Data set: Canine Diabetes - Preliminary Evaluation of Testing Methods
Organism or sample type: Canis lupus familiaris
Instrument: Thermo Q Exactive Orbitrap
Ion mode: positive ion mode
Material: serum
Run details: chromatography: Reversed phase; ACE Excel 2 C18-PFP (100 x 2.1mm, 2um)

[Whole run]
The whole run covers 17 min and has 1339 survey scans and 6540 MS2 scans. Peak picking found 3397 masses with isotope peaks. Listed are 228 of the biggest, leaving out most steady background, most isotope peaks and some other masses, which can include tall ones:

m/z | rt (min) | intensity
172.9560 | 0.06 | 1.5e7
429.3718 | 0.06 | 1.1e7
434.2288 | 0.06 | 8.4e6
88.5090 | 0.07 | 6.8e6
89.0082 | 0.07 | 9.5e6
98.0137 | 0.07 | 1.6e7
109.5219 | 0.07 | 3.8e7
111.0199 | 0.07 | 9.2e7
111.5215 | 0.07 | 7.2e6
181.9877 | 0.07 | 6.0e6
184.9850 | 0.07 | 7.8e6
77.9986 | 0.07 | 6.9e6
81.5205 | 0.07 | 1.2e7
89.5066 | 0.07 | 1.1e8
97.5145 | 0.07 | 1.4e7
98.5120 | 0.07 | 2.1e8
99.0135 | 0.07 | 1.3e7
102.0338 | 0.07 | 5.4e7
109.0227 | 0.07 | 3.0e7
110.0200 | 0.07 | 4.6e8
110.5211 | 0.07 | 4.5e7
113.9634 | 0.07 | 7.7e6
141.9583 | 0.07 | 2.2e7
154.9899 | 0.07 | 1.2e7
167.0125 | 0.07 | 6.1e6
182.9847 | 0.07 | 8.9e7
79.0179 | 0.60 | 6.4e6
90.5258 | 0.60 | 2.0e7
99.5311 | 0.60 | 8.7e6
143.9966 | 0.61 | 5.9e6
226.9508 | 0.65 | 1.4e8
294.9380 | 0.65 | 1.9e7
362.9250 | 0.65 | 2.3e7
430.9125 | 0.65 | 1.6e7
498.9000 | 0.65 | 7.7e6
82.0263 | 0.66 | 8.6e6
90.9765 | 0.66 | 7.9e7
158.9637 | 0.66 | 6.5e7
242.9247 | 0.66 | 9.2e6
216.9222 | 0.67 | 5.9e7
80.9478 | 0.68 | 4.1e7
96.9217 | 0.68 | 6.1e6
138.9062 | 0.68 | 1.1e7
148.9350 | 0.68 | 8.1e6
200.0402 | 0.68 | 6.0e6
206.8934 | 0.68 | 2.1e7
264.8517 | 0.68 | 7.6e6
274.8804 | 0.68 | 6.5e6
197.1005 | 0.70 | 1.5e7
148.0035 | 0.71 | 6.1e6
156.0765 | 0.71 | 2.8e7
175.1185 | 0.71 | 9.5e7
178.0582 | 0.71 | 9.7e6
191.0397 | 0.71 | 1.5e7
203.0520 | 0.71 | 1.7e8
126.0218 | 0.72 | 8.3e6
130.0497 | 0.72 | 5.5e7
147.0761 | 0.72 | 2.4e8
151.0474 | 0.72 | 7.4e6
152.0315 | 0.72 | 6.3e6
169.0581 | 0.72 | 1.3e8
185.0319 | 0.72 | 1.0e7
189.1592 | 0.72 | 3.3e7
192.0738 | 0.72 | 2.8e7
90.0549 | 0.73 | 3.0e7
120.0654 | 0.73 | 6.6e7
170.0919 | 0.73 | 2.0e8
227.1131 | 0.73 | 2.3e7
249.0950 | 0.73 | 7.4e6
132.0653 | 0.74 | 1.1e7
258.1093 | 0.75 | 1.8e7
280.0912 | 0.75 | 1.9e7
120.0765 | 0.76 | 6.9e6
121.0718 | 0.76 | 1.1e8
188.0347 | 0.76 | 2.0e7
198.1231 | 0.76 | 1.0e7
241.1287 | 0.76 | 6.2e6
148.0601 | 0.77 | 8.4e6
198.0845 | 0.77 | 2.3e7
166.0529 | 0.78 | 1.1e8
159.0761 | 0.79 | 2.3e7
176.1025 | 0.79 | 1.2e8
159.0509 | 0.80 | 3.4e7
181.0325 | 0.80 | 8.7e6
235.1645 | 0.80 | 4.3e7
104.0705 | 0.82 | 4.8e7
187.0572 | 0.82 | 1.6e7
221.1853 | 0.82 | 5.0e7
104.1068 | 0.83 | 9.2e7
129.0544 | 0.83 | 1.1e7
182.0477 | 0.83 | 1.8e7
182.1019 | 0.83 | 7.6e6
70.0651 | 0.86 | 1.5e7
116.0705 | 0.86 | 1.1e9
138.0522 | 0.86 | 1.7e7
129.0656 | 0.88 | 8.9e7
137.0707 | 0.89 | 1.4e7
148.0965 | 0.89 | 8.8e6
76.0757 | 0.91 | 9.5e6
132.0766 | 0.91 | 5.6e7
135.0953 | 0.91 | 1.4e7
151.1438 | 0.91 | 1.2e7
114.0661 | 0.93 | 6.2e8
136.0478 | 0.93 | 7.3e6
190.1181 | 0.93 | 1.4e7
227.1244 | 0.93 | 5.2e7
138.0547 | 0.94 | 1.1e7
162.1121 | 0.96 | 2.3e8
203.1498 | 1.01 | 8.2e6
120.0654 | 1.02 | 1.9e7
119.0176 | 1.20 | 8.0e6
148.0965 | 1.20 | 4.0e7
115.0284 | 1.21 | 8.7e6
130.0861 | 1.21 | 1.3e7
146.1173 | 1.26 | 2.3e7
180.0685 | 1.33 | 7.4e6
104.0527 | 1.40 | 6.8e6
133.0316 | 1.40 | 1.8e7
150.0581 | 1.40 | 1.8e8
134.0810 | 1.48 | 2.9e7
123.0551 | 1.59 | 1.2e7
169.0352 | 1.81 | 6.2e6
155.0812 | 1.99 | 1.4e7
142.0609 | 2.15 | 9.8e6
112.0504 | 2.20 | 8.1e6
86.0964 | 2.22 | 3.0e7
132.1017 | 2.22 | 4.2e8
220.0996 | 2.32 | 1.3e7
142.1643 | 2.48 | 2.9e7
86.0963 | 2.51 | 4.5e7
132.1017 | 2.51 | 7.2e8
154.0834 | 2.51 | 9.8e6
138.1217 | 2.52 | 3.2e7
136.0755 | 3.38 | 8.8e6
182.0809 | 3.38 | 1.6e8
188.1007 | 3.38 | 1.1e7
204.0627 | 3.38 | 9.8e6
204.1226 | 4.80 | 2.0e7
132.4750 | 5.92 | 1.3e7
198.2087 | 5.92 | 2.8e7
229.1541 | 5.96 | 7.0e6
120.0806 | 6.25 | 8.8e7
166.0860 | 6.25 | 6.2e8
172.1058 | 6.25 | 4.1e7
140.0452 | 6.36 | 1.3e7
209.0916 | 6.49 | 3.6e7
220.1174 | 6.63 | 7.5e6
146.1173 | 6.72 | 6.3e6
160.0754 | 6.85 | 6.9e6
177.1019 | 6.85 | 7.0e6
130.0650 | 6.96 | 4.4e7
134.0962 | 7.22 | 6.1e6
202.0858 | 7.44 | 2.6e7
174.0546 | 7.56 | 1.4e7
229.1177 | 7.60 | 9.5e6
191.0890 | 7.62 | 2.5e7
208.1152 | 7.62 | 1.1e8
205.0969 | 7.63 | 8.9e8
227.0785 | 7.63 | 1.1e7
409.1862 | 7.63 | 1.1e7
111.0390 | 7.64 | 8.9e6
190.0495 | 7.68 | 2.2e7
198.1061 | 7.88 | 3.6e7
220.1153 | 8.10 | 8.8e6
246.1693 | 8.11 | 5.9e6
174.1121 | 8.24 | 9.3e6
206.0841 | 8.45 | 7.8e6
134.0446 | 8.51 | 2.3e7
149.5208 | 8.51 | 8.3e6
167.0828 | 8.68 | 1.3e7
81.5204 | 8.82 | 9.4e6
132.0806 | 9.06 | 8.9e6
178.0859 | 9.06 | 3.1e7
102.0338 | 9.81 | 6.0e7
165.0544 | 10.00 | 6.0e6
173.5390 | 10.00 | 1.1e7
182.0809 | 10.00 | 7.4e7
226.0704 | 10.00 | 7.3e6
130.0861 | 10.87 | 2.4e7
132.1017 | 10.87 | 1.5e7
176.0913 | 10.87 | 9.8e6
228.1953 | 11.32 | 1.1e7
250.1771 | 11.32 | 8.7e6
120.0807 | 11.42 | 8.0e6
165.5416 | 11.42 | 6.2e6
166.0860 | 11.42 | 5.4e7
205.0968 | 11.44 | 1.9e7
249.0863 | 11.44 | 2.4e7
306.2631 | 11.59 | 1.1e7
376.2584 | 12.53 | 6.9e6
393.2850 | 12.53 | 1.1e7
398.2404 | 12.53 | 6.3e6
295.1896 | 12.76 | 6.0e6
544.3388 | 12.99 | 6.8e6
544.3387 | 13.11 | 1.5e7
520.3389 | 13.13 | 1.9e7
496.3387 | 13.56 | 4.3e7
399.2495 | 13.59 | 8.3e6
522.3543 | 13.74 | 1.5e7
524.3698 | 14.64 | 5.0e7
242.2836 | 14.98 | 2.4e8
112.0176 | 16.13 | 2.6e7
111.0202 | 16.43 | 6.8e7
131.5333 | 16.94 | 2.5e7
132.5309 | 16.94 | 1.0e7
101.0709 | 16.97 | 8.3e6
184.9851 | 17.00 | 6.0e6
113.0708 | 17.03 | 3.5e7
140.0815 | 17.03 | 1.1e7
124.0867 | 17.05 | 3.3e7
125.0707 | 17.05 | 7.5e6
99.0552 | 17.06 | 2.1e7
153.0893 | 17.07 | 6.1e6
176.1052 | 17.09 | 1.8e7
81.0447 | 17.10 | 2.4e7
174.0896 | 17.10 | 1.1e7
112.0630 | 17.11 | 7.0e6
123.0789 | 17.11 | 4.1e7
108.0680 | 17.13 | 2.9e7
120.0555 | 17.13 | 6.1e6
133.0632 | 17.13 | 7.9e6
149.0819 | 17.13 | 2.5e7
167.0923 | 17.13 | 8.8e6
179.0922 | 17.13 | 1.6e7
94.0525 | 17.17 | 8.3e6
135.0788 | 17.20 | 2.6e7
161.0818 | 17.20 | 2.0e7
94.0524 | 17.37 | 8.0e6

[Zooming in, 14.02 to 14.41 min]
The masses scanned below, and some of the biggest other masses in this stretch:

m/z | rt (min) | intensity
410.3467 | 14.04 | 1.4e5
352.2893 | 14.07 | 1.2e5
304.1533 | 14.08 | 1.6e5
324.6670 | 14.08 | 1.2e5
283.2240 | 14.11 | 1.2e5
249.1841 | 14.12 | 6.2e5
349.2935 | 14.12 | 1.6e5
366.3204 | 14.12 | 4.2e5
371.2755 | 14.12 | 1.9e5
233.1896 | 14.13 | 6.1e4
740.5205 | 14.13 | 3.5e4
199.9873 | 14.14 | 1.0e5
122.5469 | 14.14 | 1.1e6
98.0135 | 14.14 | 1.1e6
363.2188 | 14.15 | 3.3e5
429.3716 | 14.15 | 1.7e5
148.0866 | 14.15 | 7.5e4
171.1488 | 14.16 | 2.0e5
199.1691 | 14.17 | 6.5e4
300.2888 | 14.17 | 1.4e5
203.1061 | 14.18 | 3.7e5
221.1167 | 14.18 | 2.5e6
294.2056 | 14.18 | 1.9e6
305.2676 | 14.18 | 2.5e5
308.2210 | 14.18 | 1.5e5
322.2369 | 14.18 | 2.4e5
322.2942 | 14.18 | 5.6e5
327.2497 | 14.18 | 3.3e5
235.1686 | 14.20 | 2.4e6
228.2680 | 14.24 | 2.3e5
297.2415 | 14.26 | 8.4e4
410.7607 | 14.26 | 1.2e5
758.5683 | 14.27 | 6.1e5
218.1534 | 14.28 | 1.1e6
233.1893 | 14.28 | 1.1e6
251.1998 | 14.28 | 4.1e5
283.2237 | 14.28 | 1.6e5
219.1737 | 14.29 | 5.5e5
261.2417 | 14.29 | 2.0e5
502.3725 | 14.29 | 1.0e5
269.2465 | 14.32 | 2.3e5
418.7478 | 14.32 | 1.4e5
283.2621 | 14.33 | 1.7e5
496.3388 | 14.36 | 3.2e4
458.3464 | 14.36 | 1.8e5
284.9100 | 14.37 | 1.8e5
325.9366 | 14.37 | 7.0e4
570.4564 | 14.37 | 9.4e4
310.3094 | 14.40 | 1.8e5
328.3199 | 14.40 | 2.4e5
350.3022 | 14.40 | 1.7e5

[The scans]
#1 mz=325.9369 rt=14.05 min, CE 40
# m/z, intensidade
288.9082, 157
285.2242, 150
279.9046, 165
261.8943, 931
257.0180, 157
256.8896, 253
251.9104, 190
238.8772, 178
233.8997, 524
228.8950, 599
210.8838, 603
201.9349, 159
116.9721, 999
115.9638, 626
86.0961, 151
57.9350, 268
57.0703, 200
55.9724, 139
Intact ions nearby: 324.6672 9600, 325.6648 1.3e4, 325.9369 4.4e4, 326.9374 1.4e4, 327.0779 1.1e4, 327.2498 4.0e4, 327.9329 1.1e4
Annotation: Likely inorganic or metal-containing ion.

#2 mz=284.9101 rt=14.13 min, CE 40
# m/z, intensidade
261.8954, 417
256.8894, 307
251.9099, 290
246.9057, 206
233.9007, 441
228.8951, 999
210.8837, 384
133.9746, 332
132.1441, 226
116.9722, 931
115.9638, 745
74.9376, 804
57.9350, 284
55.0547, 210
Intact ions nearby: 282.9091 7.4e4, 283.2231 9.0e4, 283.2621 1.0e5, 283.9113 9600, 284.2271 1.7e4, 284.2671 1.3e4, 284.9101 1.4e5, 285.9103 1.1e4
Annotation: Likely inorganic or metal-containing ion.

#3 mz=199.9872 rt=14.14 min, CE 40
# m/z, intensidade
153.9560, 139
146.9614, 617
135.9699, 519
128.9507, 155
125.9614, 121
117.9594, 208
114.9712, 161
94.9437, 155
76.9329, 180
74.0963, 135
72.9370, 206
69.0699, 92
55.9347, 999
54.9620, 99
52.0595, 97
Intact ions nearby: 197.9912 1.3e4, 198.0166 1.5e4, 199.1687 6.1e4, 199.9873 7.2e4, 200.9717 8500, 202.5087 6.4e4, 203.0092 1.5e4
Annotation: Likely inorganic or metal-containing ion.

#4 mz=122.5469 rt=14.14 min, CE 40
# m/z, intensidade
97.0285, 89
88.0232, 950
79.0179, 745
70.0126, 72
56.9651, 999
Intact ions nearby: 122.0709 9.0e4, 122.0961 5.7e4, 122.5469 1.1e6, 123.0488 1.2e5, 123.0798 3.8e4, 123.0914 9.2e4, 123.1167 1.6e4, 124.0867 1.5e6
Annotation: Unknown.

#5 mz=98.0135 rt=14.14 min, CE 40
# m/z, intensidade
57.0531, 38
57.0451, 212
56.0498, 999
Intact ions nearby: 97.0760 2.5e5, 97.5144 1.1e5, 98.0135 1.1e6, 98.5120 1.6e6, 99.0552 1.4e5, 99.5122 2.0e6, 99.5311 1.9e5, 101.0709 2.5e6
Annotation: No annotation. The spectrum may be mixed.

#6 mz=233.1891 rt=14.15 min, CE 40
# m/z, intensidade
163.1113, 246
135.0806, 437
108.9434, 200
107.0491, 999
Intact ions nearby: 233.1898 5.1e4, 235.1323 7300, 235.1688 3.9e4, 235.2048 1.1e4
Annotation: Composition C16H25O+; not identified further.
Candidates for C16H24O [M+H]+, with the chance of each: 13% 1-ethoxy-4-oct-7-enylbenzene, C=CCCCCCCc1ccc(OCC)cc1 | 8% 4-[(E)-dec-4-enyl]phenol, CCCCCC=CCCCc1ccc(O)cc1 | 5% 1-cyclopropyl-4-heptoxybenzene, CCCCCCCOc1ccc(C2CC2)cc1 | 74% something else
Peak formulas, by exact mass: 163.1113: C11H15O+ (loss of C5H10) | 135.0806: C9H11O+ (loss of C7H14) | 107.0491: C7H7O+

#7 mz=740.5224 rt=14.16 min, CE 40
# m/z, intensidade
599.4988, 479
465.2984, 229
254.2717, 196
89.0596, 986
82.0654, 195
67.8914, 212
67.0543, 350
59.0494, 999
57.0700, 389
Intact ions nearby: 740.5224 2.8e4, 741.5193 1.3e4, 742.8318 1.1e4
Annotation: Tentatively the lipid PE 36:4 (C41H74NO8P, [M+H]+). A better scan would help confirm this.
Peak formulas, by exact mass: 465.2984: C23H46O7P+ | 82.0654: C5H8N+ | 67.0543: C5H7+ | 59.0494: C3H7O+ | 57.0700: C4H9+

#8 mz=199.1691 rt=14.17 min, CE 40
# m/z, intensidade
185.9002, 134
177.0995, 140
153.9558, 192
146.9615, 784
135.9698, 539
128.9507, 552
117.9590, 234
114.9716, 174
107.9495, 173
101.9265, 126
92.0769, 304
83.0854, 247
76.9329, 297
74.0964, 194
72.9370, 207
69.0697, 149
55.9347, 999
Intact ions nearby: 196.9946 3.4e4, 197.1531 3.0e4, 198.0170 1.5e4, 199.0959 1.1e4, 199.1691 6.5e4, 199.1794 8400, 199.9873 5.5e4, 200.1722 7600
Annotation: Composition C12H23O2+; not identified further. Some main peaks are unassigned, so the spectrum may be mixed.

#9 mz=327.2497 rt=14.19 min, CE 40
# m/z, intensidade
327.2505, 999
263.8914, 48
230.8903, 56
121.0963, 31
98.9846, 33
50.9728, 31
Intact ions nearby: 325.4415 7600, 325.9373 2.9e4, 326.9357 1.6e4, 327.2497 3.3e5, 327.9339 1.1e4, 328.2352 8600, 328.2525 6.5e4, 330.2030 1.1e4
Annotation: Composition C17H36NaO4+; not identified further. Another ion of the same compound would help confirm this.

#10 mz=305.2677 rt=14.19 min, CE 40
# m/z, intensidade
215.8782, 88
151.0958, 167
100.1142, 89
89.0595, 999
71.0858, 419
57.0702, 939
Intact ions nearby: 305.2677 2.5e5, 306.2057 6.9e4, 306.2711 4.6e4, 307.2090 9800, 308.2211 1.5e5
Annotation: Comes out with scan 9, and the two masses fit one molecule, C17H36O4, as [M+Na]+ there and [M+H]+ here. Tentatively 2-[2-(2-undecoxyethoxy)ethoxy]ethanol, CCCCCCCCCCCOCCOCCOCCO or a related isomer (C17H36O4, [M+H]+). Class: Organooxygen compounds.
Peak formulas, by exact mass: 151.0958: C6H15O4+ | 71.0858: C5H11+ | 57.0702: C4H9+

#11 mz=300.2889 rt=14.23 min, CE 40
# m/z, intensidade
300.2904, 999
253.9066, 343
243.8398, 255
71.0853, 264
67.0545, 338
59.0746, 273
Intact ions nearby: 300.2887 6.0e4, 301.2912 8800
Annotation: Best ion formula, uncertain: C18H38NO2+.

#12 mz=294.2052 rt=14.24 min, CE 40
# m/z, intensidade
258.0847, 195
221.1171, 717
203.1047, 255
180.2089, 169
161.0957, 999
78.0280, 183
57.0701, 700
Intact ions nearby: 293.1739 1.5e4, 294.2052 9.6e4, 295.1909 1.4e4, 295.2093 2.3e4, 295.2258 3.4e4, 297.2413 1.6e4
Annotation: Best ion formula, uncertain: C17H28NO3+.
Peak formulas, by exact mass: 221.1171: C13H17O3+ (loss of C4H11N) | 161.0957: C11H13O+ | 57.0701: C4H9+

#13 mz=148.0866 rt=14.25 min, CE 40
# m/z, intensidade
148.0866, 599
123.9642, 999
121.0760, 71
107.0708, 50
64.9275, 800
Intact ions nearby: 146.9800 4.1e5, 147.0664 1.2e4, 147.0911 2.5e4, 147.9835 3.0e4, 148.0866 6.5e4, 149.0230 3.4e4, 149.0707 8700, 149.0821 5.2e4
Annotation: Likely inorganic or metal-containing ion.

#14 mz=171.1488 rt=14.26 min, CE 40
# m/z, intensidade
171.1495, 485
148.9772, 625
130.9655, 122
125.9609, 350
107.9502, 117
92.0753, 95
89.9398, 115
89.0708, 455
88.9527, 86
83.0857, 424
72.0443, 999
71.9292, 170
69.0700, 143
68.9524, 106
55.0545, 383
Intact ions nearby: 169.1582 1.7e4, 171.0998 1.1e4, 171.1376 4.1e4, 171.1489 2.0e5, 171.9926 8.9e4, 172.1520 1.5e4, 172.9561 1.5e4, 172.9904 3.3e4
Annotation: Tentatively 3-Cyclohexyl-1,1-dimethylurea, CN(C)C(=O)NC1CCCCC1 or a related isomer (C9H18N2O, [M+H]+).
Candidates for C9H18N2O [M+H]+, with the chance of each: 47% 3-Cyclohexyl-1,1-dimethylurea, CN(C)C(=O)NC1CCCCC1 | 53% something else
Peak formulas, by exact mass: 171.1495: C9H19N2O+ (precursor) | 89.0708: C3H9N2O+ (loss of C6H10) | 83.0857: C6H11+ (loss of C3H8N2O) | 72.0443: C3H6NO+ (loss of C6H13N) | 69.0700: C5H9+ | 55.0545: C4H7+

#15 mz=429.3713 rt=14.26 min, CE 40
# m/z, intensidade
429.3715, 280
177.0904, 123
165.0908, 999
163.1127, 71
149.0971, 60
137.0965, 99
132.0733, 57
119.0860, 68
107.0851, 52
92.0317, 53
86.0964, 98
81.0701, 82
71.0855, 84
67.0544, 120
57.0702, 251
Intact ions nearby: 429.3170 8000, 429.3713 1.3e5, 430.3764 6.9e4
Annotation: Best ion formula, uncertain: C29H49O2+. Class: Prenol lipids. A better scan would help confirm this.
Peak formulas, by exact mass: 429.3715: C29H49O2+ (precursor) | 177.0904: C11H13O2+ | 165.0908: C10H13O2+ | 137.0965: C9H13O+ | 119.0860: C9H11+ | 107.0851: C8H11+ | 81.0701: C6H9+ | 71.0855: C5H11+ | 67.0544: C5H7+ | 57.0702: C4H9+

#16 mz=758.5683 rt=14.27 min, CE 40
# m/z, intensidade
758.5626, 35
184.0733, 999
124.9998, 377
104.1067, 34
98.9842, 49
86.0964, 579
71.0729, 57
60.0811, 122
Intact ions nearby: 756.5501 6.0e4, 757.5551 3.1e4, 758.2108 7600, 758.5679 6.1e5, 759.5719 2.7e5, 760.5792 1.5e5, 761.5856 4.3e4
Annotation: PC 34:2, C42H80NO8P, [M+H]+; phosphatidylcholine by its class-specific fragments.
Peak formulas, by exact mass: 758.5626: C42H81NO8P+ (precursor) | 184.0733: C5H15NO4P+ | 124.9998: C2H6O4P+ | 98.9842: H4O4P+ | 86.0964: C5H12N+ | 60.0811: C3H10N+

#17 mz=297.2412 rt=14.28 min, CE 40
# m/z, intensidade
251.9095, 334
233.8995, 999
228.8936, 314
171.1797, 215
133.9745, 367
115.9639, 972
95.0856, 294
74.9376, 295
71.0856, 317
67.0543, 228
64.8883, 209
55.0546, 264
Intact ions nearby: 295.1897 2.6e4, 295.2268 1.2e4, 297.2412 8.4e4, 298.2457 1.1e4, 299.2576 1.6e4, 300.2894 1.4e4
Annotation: Unassigned.

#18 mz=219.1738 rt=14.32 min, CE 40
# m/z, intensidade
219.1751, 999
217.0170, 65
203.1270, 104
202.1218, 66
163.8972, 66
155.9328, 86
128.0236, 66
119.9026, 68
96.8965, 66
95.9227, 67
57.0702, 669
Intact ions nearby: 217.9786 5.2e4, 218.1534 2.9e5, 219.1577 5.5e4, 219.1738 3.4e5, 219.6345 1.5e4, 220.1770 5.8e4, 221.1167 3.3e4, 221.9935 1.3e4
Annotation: Best ion formula, uncertain: C15H23O+.
Peak formulas, by exact mass: 219.1751: C15H23O+ (precursor) | 57.0702: C4H9+

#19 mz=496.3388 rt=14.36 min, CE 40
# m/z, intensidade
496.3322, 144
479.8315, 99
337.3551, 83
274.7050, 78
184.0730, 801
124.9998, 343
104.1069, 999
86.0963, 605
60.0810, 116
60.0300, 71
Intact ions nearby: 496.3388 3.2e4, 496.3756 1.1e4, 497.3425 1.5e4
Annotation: Level 3: LPC 16:0 | C24H50NO7P | [M+H]+.
Peak formulas, by exact mass: 184.0730: C5H15NO4P+ | 124.9998: C2H6O4P+ | 104.1069: C5H14NO+ | 86.0963: C5H12N+ | 60.0810: C3H10N+

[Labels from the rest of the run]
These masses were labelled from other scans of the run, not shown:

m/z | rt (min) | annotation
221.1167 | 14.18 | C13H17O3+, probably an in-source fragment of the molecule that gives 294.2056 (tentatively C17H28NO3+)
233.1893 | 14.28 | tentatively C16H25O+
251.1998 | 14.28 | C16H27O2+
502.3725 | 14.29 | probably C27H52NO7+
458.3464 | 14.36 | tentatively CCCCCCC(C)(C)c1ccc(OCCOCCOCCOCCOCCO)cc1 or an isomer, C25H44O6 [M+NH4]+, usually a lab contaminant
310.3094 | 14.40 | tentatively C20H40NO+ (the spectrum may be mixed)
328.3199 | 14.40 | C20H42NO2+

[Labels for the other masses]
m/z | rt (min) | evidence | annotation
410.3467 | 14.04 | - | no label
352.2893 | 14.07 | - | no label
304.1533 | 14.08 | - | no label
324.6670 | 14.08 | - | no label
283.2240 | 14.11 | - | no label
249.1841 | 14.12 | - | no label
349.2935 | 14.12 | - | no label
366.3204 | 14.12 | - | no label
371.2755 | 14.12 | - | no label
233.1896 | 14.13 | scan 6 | C16H25O+
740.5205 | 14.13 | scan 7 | tentatively PE 36:4, C41H74NO8P [M+H]+
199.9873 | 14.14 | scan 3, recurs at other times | probably an inorganic or metal-containing ion (perhaps background, or a peak's tail)
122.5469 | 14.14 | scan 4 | no label
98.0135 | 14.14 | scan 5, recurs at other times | no label (perhaps background, or a peak's tail)
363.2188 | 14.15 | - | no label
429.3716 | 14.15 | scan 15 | tentatively C29H49O2+
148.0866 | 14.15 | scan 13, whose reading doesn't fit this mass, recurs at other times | no label (perhaps background, or a peak's tail)
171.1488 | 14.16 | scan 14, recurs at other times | tentatively 3-Cyclohexyl-1,1-dimethylurea or an isomer, C9H18N2O [M+H]+ (perhaps background, or a peak's tail)
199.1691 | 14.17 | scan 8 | probably C12H23O2+ (the spectrum may be mixed)
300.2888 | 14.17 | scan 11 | tentatively C18H38NO2+
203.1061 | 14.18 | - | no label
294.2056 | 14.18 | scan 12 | tentatively C17H28NO3+
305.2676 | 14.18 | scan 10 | tentatively 2-[2-(2-undecoxyethoxy)ethoxy]ethanol or an isomer, C17H36O4 [M+H]+, usually a lab contaminant
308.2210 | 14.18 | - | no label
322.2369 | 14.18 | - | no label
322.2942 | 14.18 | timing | probably [M+NH4]+ of the molecule that gives 305.2676 (tentatively 2-[2-(2-undecoxyethoxy)ethoxy]ethanol or an isomer), usually a lab contaminant
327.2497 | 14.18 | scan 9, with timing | probably [M+Na]+ of the molecule that gives 305.2676 (tentatively 2-[2-(2-undecoxyethoxy)ethoxy]ethanol or an isomer), usually a lab contaminant
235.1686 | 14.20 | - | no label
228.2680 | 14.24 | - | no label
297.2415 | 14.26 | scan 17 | no label
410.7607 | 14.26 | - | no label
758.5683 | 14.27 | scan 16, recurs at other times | PC 34:2, C42H80NO8P [M+H]+ (perhaps background, or a peak's tail)
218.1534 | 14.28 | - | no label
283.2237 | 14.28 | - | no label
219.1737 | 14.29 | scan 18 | tentatively C15H23O+
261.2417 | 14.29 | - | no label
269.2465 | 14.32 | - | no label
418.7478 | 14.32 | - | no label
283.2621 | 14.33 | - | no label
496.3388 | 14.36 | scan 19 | LPC 16:0, C24H50NO7P [M+H]+
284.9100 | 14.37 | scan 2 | probably an inorganic or metal-containing ion
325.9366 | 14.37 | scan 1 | probably an inorganic or metal-containing ion
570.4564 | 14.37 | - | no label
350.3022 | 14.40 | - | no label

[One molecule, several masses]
- At 14.18 min, 3 masses probably come from one molecule, tentatively 2-[2-(2-undecoxyethoxy)ethoxy]ethanol or an isomer (C17H36O4), usually a lab contaminant: 305.2676 [M+H]+, 327.2497 [M+Na]+ and 322.2942 [M+NH4]+.